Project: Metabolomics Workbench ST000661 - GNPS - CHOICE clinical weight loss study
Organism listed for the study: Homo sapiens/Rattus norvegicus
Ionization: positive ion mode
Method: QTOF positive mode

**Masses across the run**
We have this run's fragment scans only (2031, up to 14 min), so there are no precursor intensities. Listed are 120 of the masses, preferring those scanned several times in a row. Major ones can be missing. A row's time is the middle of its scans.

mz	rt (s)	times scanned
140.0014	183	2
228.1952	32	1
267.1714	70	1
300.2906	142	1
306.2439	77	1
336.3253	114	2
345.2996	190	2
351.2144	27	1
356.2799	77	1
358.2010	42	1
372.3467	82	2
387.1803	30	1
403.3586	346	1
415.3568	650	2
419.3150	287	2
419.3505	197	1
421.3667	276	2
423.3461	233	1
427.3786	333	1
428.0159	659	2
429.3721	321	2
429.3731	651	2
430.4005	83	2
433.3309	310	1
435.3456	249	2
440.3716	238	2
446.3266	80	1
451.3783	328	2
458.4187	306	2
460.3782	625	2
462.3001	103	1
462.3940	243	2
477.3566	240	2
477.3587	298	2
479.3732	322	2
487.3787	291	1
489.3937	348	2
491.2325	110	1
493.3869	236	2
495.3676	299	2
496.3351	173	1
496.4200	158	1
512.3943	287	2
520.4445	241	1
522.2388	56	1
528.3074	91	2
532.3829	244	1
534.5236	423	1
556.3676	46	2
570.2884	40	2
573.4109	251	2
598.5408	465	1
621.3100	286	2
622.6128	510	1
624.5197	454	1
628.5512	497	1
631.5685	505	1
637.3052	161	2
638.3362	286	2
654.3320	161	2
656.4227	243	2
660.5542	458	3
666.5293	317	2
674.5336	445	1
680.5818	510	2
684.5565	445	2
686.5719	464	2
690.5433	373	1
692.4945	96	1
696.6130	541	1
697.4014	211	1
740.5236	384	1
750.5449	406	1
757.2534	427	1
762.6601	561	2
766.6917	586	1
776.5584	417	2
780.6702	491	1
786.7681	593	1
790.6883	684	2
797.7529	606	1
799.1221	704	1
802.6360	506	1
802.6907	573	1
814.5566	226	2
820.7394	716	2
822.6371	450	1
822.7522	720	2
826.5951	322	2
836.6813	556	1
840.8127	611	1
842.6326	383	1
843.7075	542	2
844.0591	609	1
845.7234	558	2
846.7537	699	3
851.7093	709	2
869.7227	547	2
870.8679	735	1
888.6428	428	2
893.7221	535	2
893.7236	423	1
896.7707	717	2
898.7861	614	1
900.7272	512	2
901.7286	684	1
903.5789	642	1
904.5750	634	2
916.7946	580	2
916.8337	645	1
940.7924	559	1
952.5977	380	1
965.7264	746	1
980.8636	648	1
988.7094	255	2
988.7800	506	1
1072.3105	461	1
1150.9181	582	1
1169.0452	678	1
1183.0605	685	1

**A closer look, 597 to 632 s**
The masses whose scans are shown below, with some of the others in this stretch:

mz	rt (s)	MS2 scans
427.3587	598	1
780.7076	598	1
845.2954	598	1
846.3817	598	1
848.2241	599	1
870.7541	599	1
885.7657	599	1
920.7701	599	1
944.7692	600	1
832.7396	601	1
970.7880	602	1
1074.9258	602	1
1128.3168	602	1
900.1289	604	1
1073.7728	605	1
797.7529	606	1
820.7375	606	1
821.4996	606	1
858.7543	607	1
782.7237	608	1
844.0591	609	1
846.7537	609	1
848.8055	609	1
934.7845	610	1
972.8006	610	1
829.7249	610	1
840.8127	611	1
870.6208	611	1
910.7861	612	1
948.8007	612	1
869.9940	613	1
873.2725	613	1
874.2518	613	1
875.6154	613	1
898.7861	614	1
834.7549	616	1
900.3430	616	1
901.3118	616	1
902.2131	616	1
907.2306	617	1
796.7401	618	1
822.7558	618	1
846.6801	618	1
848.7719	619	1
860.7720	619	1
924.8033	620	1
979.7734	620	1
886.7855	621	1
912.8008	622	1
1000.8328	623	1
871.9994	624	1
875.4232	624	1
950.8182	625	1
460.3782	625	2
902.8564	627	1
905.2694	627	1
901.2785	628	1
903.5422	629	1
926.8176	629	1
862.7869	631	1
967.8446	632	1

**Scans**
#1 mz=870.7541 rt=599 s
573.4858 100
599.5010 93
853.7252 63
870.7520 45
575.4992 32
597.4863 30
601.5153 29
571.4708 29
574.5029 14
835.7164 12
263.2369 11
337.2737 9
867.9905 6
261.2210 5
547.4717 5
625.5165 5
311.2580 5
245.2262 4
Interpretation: Lipid: TG 52:5 (C55H96O6, [M+NH4]+).
Peak formulas, by exact mass:
  245.2262: C18H29+
  261.2210: C18H29O+
  263.2369: C18H31O+
  311.2580: C19H35O3+
  337.2737: C21H37O3+
  547.4717: C35H63O4+
  571.4708: C37H63O4+
  573.4858: C37H65O4+
  574.5029: C33H68NO6+
  597.4863: C39H65O4+
  599.5010: C39H67O4+
  625.5165: C41H69O4+
  835.7164: C55H95O5+ (H2O + NH3 lost)
  853.7252: C55H97O6+ (NH3 lost)
  870.7520: C55H100NO6+ precursor

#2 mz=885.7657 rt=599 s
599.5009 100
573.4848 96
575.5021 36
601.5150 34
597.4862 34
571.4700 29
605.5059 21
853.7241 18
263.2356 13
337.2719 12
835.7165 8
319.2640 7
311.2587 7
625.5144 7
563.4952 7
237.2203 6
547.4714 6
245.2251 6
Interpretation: Ion formula C55H101N2O6+; adduct and structure open. This ion alone may not settle the call. (p = 0.97).
Peak formulas, by exact mass:
  237.2203: C16H29O+
  311.2587: C19H35O3+
  319.2640: C21H35O2+
  337.2719: C16H37N2O5+
  573.4848: C32H65N2O6+
  601.5150: C34H69N2O6+
  625.5144: C36H69N2O6+

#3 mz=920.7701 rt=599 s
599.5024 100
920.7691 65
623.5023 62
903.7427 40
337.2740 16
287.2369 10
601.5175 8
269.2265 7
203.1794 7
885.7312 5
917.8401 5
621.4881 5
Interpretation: triacylglycerol; TG 56:8; C59H98O6; [M+NH4]+.
Peak formulas, by exact mass:
  203.1794: C15H23+
  269.2265: C20H29+
  287.2369: C20H31O+
  337.2740: C21H37O3+
  599.5024: C39H67O4+
  601.5175: C39H69O4+
  621.4881: C41H65O4+
  623.5023: C41H67O4+
  885.7312: C59H97O5+ (H2O + NH3 lost)
  903.7427: C59H99O6+ (NH3 lost)
  920.7691: C59H102NO6+ precursor

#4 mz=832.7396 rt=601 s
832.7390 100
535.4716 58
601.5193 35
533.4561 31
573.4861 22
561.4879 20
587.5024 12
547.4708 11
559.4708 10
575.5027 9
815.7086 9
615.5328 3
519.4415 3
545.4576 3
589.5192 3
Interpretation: [M+NH4]+ of TG 49:3, C52H94O6 (rule-based lipid annotation).
Peak formulas, by exact mass:
  519.4415: C33H59O4+
  533.4561: C34H61O4+
  535.4716: C34H63O4+
  545.4576: C35H61O4+
  547.4708: C35H63O4+
  559.4708: C36H63O4+
  561.4879: C36H65O4+
  573.4861: C37H65O4+
  575.5027: C37H67O4+
  587.5024: C38H67O4+
  589.5192: C38H69O4+
  601.5193: C39H69O4+
  615.5328: C40H71O4+
  832.7390: C52H98NO6+ precursor

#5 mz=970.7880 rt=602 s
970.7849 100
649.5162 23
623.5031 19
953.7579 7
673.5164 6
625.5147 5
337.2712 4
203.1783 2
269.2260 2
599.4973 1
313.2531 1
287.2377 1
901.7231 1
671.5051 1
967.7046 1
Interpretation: [M+NH4]+ of TG 60:11, C63H100O6 (rule-based lipid annotation).
Peak formulas, by exact mass:
  269.2260: C20H29+
  287.2377: C20H31O+
  313.2531: C22H33O+
  623.5031: C41H67O4+
  649.5162: C43H69O4+
  671.5051: C45H67O4+
  673.5164: C45H69O4+
  953.7579: C63H101O6+ (NH3 lost)
  970.7849: C63H104NO6+ precursor

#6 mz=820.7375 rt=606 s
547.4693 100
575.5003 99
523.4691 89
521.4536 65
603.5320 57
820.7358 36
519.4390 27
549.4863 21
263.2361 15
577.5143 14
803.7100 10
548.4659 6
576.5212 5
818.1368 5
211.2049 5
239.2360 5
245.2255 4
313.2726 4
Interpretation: [M+NH4]+ of TG 48:2, C51H94O6 (rule-based lipid annotation).
Peak formulas, by exact mass:
  211.2049: C14H27O+
  239.2360: C16H31O+
  245.2255: C18H29+
  263.2361: C18H31O+
  313.2726: C19H37O3+
  519.4390: C33H59O4+
  548.4659: C34H62NO4+
  549.4863: C35H65O4+
  576.5212: C33H70NO6+
  603.5320: C39H71O4+
  803.7100: C51H95O6+ (NH3 lost)
  820.7358: C51H98NO6+ precursor

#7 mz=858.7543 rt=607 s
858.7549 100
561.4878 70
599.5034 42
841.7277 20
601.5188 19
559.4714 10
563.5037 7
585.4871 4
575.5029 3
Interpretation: Level 3: TG 51:4 | C54H96O6 | [M+NH4]+. Only the total of carbons and double bonds is known.
Peak formulas, by exact mass:
  559.4714: C36H63O4+
  561.4878: C36H65O4+
  563.5037: C36H67O4+
  575.5029: C37H67O4+
  585.4871: C38H65O4+
  599.5034: C39H67O4+
  601.5188: C39H69O4+
  841.7277: C54H97O6+ (NH3 lost)
  858.7549: C54H100NO6+ precursor

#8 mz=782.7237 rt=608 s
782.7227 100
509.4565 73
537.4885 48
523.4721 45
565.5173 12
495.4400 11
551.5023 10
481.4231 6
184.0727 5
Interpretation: Level 3: TG 45:0 | C48H92O6 | [M+NH4]+. Only the total of carbons and double bonds is known.
Peak formulas, by exact mass:
  481.4231: C30H57O4+
  495.4400: C31H59O4+
  509.4565: C32H61O4+
  523.4721: C33H63O4+
  537.4885: C34H65O4+
  551.5023: C35H67O4+
  565.5173: C36H69O4+
  782.7227: C48H96NO6+ precursor

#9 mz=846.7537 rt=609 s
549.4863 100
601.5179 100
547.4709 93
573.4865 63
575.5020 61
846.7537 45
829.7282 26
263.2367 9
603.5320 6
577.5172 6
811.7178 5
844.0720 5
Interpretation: triacylglycerol; TG 50:3; C53H96O6; [M+NH4]+. Only the total of carbons and double bonds is known.
Peak formulas, by exact mass:
  263.2367: C18H31O+
  547.4709: C35H63O4+
  549.4863: C35H65O4+
  573.4865: C37H65O4+
  575.5020: C37H67O4+
  577.5172: C37H69O4+
  601.5179: C39H69O4+
  603.5320: C39H71O4+
  811.7178: C53H95O5+ (H2O + NH3 lost)
  829.7282: C53H97O6+ (NH3 lost)
  846.7537: C53H100NO6+ precursor

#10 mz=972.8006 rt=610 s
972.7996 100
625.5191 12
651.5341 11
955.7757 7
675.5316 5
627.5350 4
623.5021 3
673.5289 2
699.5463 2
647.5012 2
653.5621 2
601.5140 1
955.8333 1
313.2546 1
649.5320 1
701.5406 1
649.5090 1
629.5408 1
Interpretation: Level 3: TG 60:10 | C63H102O6 | [M+NH4]+. Only the total of carbons and double bonds is known.
Peak formulas, by exact mass:
  313.2546: C22H33O+
  623.5021: C41H67O4+
  625.5191: C41H69O4+
  627.5350: C41H71O4+
  647.5012: C43H67O4+
  651.5341: C43H71O4+
  673.5289: C41H71NO6+•
  699.5463: C43H73NO6+•
  955.7757: C63H103O6+ (NH3 lost)
  972.7996: C63H106NO6+ precursor

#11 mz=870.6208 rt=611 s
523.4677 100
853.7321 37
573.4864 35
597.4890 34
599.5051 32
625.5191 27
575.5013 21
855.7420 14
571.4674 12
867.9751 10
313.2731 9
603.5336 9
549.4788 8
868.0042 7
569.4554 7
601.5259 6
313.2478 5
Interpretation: Ion formula probably C48H89NO10P+. (p = 0.76).
Peak formulas, by exact mass:
  313.2731: C19H37O3+
  573.4864: C37H65O4+
  575.5013: C37H67O4+
  599.5051: C39H67O4+
  603.5336: C39H71O4+

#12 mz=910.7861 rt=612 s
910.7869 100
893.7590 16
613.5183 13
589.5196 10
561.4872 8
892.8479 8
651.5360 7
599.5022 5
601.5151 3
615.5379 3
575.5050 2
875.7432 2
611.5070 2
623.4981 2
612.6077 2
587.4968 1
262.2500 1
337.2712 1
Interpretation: [M+NH4]+ of TG 55:6, C58H100O6 (rule-based lipid annotation).
Peak formulas, by exact mass:
  561.4872: C36H65O4+
  575.5050: C37H67O4+
  589.5196: C38H69O4+
  599.5022: C39H67O4+
  611.5070: C40H67O4+
  612.6077: C42H78NO+
  613.5183: C40H69O4+
  615.5379: C40H71O4+
  651.5360: C43H71O4+
  893.7590: C58H101O6+ (NH3 lost)
  910.7869: C58H104NO6+ precursor

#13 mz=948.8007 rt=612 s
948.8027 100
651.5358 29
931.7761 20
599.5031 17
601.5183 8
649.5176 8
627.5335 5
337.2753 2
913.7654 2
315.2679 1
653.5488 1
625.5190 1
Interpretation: [M+NH4]+ of TG 58:8, C61H102O6 (rule-based lipid annotation). Only the total of carbons and double bonds is known.
Peak formulas, by exact mass:
  315.2679: C22H35O+
  337.2753: C21H37O3+
  599.5031: C39H67O4+
  601.5183: C39H69O4+
  625.5190: C41H69O4+
  627.5335: C41H71O4+
  649.5176: C43H69O4+
  651.5358: C43H71O4+
  653.5488: C43H73O4+
  913.7654: C61H101O5+ (H2O + NH3 lost)
  931.7761: C61H103O6+ (NH3 lost)
  948.8027: C61H106NO6+ precursor

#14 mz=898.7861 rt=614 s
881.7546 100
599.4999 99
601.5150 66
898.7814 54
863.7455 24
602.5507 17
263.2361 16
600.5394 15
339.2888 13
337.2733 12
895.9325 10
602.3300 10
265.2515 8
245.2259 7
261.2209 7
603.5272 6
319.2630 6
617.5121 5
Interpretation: triacylglycerol; TG 54:5; C57H100O6; [M+NH4]+.
Peak formulas, by exact mass:
  245.2259: C18H29+
  261.2209: C18H29O+
  263.2361: C18H31O+
  265.2515: C18H33O+
  319.2630: C21H35O2+
  337.2733: C21H37O3+
  339.2888: C21H39O3+
  602.5507: C39H72NO3+
  617.5121: C39H69O5+
  863.7455: C57H99O5+ (H2O + NH3 lost)
  898.7814: C57H104NO6+ precursor

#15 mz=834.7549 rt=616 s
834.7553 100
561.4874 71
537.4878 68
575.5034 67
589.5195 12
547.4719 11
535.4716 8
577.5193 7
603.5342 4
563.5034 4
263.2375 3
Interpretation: triacylglycerol; TG 49:2; C52H96O6; [M+NH4]+. Only the total of carbons and double bonds is known.
Peak formulas, by exact mass:
  263.2375: C18H31O+
  535.4716: C34H63O4+
  537.4878: C34H65O4+
  547.4719: C35H63O4+
  561.4874: C36H65O4+
  563.5034: C36H67O4+
  575.5034: C37H67O4+
  577.5193: C37H69O4+
  589.5195: C38H69O4+
  603.5342: C39H71O4+
  834.7553: C52H100NO6+ precursor

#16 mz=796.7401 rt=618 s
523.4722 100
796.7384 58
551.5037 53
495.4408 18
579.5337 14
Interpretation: Lipid: TG 46:0 (C49H94O6, [M+NH4]+).
Peak formulas, by exact mass:
  495.4408: C31H59O4+
  523.4722: C33H63O4+
  551.5037: C35H67O4+
  579.5337: C37H71O4+
  796.7384: C49H98NO6+ precursor

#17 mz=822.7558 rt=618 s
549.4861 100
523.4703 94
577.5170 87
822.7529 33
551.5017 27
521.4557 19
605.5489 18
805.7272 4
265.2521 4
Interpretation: [M+NH4]+ of TG 48:1, C51H96O6 (rule-based lipid annotation).
Peak formulas, by exact mass:
  265.2521: C18H33O+
  521.4557: C33H61O4+
  523.4703: C33H63O4+
  549.4861: C35H65O4+
  551.5017: C35H67O4+
  577.5170: C37H69O4+
  605.5489: C39H73O4+
  805.7272: C51H97O6+ (NH3 lost)
  822.7529: C51H100NO6+ precursor

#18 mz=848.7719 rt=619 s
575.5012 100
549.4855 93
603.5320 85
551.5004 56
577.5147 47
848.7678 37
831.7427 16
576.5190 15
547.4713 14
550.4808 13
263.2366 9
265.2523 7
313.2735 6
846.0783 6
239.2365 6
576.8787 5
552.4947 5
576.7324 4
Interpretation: triacylglycerol; TG 50:2; C53H98O6; [M+NH4]+. Sum composition; the individual chains are not resolved.
Peak formulas, by exact mass:
  239.2365: C16H31O+
  263.2366: C18H31O+
  265.2523: C18H33O+
  313.2735: C19H37O3+
  547.4713: C35H63O4+
  549.4855: C35H65O4+
  550.4808: C34H64NO4+
  575.5012: C37H67O4+
  576.5190: C33H70NO6+
  603.5320: C39H71O4+
  831.7427: C53H99O6+ (NH3 lost)
  848.7678: C53H102NO6+ precursor

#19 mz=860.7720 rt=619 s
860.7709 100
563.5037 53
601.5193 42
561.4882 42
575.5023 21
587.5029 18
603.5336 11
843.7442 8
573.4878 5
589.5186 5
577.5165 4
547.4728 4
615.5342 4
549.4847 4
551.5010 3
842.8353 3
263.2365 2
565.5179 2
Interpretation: [M+NH4]+ of TG 51:3, C54H98O6 (rule-based lipid annotation).
Peak formulas, by exact mass:
  263.2365: C18H31O+
  547.4728: C35H63O4+
  551.5010: C35H67O4+
  561.4882: C36H65O4+
  563.5037: C36H67O4+
  565.5179: C36H69O4+
  573.4878: C37H65O4+
  575.5023: C37H67O4+
  577.5165: C37H69O4+
  587.5029: C38H67O4+
  589.5186: C38H69O4+
  601.5193: C39H69O4+
  603.5336: C39H71O4+
  615.5342: C40H71O4+
  843.7442: C54H99O6+ (NH3 lost)
  860.7709: C54H102NO6+ precursor

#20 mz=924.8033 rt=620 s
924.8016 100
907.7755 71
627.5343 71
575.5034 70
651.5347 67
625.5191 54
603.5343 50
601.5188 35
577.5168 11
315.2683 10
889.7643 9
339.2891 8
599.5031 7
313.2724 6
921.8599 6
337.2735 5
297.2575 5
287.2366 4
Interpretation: [M+NH4]+ of TG 56:6, C59H102O6 (rule-based lipid annotation). Only the total of carbons and double bonds is known.
Peak formulas, by exact mass:
  287.2366: C20H31O+
  297.2575: C22H33+
  313.2724: C19H37O3+
  315.2683: C22H35O+
  337.2735: C21H37O3+
  339.2891: C21H39O3+
  575.5034: C37H67O4+
  577.5168: C37H69O4+
  599.5031: C39H67O4+
  601.5188: C39H69O4+
  603.5343: C39H71O4+
  625.5191: C41H69O4+
  627.5343: C41H71O4+
  651.5347: C43H71O4+
  889.7643: C59H101O5+ (H2O + NH3 lost)
  907.7755: C59H103O6+ (NH3 lost)
  924.8016: C59H106NO6+ precursor

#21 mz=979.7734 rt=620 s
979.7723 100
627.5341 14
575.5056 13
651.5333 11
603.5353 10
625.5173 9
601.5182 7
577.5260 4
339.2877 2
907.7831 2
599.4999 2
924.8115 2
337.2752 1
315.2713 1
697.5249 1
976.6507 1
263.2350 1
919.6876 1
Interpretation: Ion formula probably C63H104NaO6+.
Peak formulas, by exact mass:
  263.2350: C16H32NaO+
  337.2752: C21H37O3+
  339.2877: C19H40NaO3+
  575.5056: C37H67O4+
  599.4999: C37H68NaO4+
  979.7723: C63H104NaO6+ precursor

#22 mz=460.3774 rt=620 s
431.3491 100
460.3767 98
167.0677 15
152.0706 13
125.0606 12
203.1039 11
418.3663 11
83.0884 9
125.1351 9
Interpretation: Ion formula probably C29H50NO3+. A better scan would help confirm this.

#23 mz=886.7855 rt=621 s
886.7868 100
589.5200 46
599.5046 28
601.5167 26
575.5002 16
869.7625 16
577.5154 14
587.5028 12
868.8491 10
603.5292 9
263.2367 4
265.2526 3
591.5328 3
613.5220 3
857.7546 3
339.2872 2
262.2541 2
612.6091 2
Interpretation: Level 3: TG 53:4 | C56H100O6 | [M+NH4]+.
Peak formulas, by exact mass:
  262.2541: C18H32N+
  263.2367: C18H31O+
  265.2526: C18H33O+
  587.5028: C38H67O4+
  589.5200: C38H69O4+
  591.5328: C38H71O4+
  599.5046: C39H67O4+
  601.5167: C39H69O4+
  612.6091: C42H78NO+
  613.5220: C40H69O4+
  869.7625: C56H101O6+ (NH3 lost)
  886.7868: C56H104NO6+ precursor

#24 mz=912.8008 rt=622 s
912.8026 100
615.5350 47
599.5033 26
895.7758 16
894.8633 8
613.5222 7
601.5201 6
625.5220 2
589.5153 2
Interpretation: Lipid: TG 55:5 (C58H102O6, [M+NH4]+). Only the total of carbons and double bonds is known.
Peak formulas, by exact mass:
  599.5033: C39H67O4+
  601.5201: C39H69O4+
  613.5222: C40H69O4+
  615.5350: C40H71O4+
  625.5220: C41H69O4+
  895.7758: C58H103O6+ (NH3 lost)
  912.8026: C58H106NO6+ precursor

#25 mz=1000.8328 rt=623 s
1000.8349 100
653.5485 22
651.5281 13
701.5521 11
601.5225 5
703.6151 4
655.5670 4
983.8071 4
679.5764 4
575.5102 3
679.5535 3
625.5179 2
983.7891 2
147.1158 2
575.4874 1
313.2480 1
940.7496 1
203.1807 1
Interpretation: Ion formula C65H110NO6+; adduct and structure open. (p = 0.96).
Peak formulas, by exact mass:
  203.1807: C15H23+
  625.5179: C41H69O4+
  653.5485: C43H73O4+
  655.5670: C43H75O4+
  679.5535: C44H73NO4+•
  679.5764: C41H77NO6+•
  701.5521: C47H73O4+
  703.6151: C44H81NO5+•
  983.8071: C65H107O6+ (NH3 lost)
  1000.8349: C65H110NO6+ precursor

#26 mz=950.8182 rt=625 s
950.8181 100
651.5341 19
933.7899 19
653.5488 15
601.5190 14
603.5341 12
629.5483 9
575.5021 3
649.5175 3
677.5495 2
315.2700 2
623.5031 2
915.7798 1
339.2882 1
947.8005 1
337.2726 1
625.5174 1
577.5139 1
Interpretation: [M+NH4]+ of TG 58:7, C61H104O6 (rule-based lipid annotation). Sum composition; the individual chains are not resolved.
Peak formulas, by exact mass:
  315.2700: C22H35O+
  337.2726: C21H37O3+
  339.2882: C21H39O3+
  575.5021: C37H67O4+
  601.5190: C39H69O4+
  603.5341: C39H71O4+
  623.5031: C41H67O4+
  625.5174: C41H69O4+
  629.5483: C41H73O4+
  649.5175: C43H69O4+
  651.5341: C43H71O4+
  653.5488: C43H73O4+
  677.5495: C45H73O4+
  915.7798: C61H103O5+ (H2O + NH3 lost)
  933.7899: C61H105O6+ (NH3 lost)
  950.8181: C61H108NO6+ precursor

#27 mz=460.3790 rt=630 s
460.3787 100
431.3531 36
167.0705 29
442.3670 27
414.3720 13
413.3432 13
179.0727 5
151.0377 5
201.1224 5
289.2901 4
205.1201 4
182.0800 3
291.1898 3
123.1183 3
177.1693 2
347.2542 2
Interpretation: Ion formula probably C29H50NO3+. (p = 0.88).
Peak formulas, by exact mass:
  167.0705: C9H11O3+
  289.2901: C21H37+ (C8H13NO3 lost)
  413.3432: C28H45O2+ (CH5NO lost)
  414.3720: C28H48NO+ (CH2O2 lost)
  431.3531: C28H47O3+ (CH3N lost)
  442.3670: C29H48NO2+ (H2O lost)
  460.3787: C29H50NO3+ precursor

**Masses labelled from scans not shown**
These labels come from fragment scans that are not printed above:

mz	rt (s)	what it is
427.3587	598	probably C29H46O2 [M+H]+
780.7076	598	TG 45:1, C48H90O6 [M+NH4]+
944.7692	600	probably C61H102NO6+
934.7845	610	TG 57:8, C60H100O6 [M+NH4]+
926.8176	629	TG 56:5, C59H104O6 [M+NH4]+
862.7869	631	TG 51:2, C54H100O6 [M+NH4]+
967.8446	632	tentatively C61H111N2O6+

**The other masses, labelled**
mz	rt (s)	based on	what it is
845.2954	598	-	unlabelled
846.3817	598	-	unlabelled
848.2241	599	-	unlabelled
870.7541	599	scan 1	TG 52:5, C55H96O6 [M+NH4]+
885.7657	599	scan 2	probably C55H101N2O6+
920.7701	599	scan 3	TG 56:8, C59H98O6 [M+NH4]+
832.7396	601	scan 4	TG 49:3, C52H94O6 [M+NH4]+
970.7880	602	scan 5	TG 60:11, C63H100O6 [M+NH4]+
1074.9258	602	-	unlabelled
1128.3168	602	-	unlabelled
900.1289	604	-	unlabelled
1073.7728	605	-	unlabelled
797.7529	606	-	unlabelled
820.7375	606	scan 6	TG 48:2, C51H94O6 [M+NH4]+
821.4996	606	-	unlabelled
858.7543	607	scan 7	TG 51:4, C54H96O6 [M+NH4]+
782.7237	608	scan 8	TG 45:0, C48H92O6 [M+NH4]+
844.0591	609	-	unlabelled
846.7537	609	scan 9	TG 50:3, C53H96O6 [M+NH4]+
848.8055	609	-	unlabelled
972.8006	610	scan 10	TG 60:10, C63H102O6 [M+NH4]+
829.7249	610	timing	probably [M+H]+ of the molecule that gives 846.7537 (TG 50:3)
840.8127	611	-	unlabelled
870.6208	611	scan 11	tentatively C48H89NO10P+
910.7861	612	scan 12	TG 55:6, C58H100O6 [M+NH4]+
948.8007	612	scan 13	TG 58:8, C61H102O6 [M+NH4]+
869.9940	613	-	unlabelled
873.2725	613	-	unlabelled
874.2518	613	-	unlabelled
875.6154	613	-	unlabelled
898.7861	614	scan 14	TG 54:5, C57H100O6 [M+NH4]+
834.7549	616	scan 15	TG 49:2, C52H96O6 [M+NH4]+
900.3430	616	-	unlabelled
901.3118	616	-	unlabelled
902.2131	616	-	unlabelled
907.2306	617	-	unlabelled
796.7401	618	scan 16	TG 46:0, C49H94O6 [M+NH4]+
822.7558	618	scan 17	TG 48:1, C51H96O6 [M+NH4]+
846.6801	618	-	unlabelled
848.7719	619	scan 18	TG 50:2, C53H98O6 [M+NH4]+
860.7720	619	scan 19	TG 51:3, C54H98O6 [M+NH4]+
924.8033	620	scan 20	TG 56:6, C59H102O6 [M+NH4]+
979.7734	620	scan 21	tentatively C63H104NaO6+
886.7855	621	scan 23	TG 53:4, C56H100O6 [M+NH4]+
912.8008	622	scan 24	TG 55:5, C58H102O6 [M+NH4]+
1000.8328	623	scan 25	C65H110NO6+
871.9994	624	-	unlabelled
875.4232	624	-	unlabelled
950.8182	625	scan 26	TG 58:7, C61H104O6 [M+NH4]+
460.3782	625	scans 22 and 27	tentatively C29H50NO3+
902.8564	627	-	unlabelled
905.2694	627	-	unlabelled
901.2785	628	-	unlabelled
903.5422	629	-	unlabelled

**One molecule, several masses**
- At 609 s, 2 masses probably come from one molecule, TG 50:3 (C53H96O6): 846.7537 [M+NH4]+ and 829.7249 [M+H]+.